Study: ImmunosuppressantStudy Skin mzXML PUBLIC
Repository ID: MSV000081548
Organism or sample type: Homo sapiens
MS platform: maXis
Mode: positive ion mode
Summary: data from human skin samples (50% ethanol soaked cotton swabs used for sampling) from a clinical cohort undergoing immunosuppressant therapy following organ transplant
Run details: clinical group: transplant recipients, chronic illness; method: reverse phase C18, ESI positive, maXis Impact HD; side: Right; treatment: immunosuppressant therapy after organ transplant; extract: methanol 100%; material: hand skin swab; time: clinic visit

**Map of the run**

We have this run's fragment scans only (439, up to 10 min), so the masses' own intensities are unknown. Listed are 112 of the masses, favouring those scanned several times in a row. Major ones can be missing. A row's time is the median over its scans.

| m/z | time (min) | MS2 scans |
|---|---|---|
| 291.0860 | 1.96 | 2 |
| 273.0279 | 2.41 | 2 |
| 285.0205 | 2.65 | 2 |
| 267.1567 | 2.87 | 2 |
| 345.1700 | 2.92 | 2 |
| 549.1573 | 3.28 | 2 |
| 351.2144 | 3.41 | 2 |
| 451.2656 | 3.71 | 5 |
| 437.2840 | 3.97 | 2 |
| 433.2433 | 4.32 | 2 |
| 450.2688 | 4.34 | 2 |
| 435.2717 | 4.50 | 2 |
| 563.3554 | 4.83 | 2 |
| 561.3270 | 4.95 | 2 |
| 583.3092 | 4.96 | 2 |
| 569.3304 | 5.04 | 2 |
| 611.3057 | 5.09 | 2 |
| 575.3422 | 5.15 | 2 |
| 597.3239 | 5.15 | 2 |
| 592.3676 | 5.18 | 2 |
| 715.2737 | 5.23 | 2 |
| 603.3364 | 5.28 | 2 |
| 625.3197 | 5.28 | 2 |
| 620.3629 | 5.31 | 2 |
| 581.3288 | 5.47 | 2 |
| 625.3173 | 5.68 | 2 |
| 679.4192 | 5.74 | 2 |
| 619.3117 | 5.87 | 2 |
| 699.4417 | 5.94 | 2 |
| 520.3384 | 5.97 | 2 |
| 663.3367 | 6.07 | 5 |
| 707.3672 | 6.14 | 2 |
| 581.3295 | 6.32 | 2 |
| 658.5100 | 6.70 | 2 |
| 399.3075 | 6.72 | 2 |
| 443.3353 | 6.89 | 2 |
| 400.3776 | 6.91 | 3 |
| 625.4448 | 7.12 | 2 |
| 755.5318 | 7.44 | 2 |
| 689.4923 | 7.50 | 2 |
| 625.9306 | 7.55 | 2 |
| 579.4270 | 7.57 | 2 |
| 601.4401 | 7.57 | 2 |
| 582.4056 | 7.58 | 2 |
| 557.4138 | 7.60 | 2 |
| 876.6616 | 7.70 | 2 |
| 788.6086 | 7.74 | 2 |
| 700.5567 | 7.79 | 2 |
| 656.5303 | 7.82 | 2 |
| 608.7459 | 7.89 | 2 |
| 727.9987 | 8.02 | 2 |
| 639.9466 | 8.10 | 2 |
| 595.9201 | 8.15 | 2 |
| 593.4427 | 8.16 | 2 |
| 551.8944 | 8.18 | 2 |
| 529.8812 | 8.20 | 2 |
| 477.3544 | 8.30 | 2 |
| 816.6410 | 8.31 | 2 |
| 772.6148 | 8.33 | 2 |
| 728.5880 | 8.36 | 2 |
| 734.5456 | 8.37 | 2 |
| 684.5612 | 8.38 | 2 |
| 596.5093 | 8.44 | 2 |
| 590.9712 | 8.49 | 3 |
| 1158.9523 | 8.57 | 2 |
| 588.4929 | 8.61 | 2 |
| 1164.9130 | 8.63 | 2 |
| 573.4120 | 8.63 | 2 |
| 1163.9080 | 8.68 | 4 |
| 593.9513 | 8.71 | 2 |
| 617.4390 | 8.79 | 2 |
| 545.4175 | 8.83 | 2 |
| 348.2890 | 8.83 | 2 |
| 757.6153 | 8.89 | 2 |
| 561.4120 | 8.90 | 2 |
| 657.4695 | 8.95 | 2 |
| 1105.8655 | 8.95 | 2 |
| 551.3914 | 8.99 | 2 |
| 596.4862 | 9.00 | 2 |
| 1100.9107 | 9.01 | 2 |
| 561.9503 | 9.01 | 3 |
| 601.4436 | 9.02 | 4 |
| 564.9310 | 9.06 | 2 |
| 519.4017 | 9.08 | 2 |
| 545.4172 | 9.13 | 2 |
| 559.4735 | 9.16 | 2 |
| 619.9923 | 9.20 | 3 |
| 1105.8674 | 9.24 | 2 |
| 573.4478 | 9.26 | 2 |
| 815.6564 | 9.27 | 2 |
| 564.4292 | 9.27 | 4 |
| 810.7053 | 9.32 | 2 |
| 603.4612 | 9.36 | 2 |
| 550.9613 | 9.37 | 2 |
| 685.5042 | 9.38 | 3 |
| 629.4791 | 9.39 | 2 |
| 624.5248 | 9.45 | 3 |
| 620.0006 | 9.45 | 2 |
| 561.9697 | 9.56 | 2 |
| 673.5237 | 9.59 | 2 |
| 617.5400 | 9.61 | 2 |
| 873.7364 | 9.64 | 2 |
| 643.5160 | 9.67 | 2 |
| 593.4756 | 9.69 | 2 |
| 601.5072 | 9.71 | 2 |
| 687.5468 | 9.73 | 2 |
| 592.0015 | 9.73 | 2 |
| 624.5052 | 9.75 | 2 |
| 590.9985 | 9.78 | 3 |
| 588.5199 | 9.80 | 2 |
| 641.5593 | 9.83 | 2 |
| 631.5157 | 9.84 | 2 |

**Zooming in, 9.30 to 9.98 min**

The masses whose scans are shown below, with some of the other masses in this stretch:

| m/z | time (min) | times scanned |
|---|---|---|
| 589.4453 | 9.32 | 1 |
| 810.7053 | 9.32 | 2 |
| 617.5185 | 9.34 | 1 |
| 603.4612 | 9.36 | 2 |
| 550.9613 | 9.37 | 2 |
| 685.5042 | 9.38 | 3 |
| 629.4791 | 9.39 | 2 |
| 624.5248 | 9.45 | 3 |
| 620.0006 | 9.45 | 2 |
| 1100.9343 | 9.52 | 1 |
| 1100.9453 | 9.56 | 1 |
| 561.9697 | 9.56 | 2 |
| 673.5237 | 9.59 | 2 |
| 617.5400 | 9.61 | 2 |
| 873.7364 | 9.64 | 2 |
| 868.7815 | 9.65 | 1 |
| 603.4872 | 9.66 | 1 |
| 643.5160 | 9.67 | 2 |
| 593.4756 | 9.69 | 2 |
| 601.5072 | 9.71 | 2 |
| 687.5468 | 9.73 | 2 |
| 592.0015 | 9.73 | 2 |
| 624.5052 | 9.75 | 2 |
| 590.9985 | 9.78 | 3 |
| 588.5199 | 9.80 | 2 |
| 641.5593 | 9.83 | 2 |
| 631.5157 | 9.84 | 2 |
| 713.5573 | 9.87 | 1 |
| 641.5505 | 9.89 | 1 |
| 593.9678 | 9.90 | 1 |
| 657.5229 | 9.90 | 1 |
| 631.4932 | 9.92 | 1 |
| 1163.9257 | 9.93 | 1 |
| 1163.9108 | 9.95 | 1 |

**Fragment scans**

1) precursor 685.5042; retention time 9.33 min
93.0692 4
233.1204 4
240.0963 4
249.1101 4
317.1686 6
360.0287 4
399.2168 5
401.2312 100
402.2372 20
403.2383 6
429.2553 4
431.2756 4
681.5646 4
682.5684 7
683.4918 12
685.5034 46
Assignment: Ion formula probably C40H70NaO7+.
Peaks:
- m/z 93.0692 C7H9+
- m/z 249.1101 C12H18NaO4+
- m/z 399.2168 C22H32NaO5+
- m/z 401.2312 C22H34NaO5+
- m/z 431.2756 C24H40NaO5+
- m/z 685.5034 precursor

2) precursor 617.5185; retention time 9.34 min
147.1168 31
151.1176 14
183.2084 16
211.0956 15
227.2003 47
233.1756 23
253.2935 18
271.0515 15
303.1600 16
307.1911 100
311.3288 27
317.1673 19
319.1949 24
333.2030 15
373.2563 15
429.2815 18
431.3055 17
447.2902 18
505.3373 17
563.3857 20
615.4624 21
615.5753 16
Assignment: Low-mass fragments fit 147.1168 C11H15+. Formula: undetermined. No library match.

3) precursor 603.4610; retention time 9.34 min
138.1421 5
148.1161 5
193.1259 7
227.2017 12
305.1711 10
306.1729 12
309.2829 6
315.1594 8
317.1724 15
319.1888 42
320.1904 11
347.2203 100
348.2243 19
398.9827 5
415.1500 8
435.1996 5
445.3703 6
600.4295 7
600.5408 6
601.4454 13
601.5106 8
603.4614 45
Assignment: Ion formula probably C37H63O6+.
Peaks:
- m/z 227.2017 C14H27O2+
- m/z 315.1594 C19H23O4+
- m/z 319.1888 C19H27O4+
- m/z 347.2203 C21H31O4+
- m/z 445.3703 C29H49O3+
- m/z 603.4614 precursor

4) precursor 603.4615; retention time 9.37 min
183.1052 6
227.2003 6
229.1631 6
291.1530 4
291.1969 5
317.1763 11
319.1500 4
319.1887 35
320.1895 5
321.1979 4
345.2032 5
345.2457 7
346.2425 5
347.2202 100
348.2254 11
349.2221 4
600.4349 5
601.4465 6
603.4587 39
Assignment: Ion formula probably C37H63O6+.
Peaks:
- m/z 227.2003 C14H27O2+
- m/z 291.1969 C18H27O3+
- m/z 317.1763 C19H25O4+
- m/z 319.1887 C19H27O4+
- m/z 347.2202 C21H31O4+
- m/z 603.4587 precursor

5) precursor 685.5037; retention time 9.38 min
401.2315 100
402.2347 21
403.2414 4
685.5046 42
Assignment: Ion formula probably C40H70NaO7+.
Peaks:
- m/z 401.2315 C22H34NaO5+
- m/z 685.5046 precursor

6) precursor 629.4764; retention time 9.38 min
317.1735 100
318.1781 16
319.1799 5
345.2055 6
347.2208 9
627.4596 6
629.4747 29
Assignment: Ion formula probably C37H66NaO6+. This ion alone may not settle the call.

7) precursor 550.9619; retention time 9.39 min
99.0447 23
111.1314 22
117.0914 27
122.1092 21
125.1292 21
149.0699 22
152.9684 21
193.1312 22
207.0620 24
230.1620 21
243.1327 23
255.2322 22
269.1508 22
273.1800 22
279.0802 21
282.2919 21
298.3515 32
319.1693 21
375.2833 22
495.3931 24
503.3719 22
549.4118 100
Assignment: Low-mass fragments fit 117.0914 C6H13O2+, 99.0447 C5H7O2+. Formula: undetermined. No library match.

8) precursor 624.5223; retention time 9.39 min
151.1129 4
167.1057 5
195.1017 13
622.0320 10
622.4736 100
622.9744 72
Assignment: Ion formula probably C37H70NO6+. A better scan would help confirm this. Some main peaks are unassigned, so the spectrum may be mixed.

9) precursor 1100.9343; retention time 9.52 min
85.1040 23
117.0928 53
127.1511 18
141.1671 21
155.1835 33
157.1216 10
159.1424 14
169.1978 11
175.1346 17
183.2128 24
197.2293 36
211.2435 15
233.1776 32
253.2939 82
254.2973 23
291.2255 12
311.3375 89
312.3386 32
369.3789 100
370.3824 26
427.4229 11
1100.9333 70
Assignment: Formula: undetermined. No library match.

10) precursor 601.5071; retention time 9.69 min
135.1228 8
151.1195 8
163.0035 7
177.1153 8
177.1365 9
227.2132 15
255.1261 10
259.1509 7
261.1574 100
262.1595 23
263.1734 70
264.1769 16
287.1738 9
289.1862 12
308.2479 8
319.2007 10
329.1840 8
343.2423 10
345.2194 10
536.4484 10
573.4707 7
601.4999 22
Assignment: Formula: undetermined. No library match.

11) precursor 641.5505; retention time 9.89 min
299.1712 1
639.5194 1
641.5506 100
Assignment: Ion formula probably C40H74NaO4+. This ion alone may not settle the call.

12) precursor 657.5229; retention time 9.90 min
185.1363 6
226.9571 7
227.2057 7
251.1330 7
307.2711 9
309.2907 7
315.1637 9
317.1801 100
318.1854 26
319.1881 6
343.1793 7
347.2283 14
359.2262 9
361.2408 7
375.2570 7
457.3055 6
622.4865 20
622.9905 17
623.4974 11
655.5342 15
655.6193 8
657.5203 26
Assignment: Ion formula probably C40H74KO4+. This ion alone may not settle the call. Some main peaks are unassigned, so the spectrum may be mixed.

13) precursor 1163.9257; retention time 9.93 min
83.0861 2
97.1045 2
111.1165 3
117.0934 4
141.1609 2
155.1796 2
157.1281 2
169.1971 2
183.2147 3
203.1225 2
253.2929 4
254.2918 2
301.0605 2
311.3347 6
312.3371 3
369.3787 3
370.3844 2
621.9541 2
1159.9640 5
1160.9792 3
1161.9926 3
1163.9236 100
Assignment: Low-mass fragments fit 155.1796 C11H23+, 111.1165 C8H15+, 83.0861 C6H11+. Formula: undetermined. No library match.

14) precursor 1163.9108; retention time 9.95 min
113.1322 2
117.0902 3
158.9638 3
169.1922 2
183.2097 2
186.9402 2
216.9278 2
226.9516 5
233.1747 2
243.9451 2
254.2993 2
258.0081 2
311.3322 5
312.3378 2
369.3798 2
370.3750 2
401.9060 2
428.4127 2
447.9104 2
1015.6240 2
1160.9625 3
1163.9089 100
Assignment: Low-mass fragments fit 113.1322 C8H17+. Formula: undetermined. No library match.

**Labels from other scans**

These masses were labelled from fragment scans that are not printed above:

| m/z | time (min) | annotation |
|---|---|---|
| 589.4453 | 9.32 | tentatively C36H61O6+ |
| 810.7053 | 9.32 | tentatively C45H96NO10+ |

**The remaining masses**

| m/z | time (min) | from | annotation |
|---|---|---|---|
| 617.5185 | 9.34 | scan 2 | unknown |
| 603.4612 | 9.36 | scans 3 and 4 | tentatively C37H63O6+ |
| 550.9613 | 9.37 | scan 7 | unknown |
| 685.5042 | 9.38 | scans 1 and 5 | tentatively C40H70NaO7+ |
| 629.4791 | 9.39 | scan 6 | tentatively C37H66NaO6+ |
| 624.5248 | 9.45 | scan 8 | tentatively C37H70NO6+ (the spectrum may be mixed) |
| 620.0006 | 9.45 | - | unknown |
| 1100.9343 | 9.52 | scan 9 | unknown |
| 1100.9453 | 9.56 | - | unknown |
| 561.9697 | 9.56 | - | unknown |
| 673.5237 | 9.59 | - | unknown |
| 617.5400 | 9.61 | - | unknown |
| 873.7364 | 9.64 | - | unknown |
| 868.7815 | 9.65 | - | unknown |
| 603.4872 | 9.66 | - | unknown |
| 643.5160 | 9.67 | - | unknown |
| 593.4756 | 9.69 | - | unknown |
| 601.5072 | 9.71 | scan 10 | unknown |
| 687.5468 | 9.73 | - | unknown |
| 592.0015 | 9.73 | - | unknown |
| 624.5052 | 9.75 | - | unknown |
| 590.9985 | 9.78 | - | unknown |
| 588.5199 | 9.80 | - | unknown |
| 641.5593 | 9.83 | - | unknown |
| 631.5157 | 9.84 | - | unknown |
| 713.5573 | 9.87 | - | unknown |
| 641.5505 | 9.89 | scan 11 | tentatively C40H74NaO4+ |
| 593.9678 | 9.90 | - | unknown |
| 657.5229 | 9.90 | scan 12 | tentatively C40H74KO4+ (the spectrum may be mixed) |
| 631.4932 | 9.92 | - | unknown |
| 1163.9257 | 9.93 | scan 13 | unknown |
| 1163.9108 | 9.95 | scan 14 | unknown |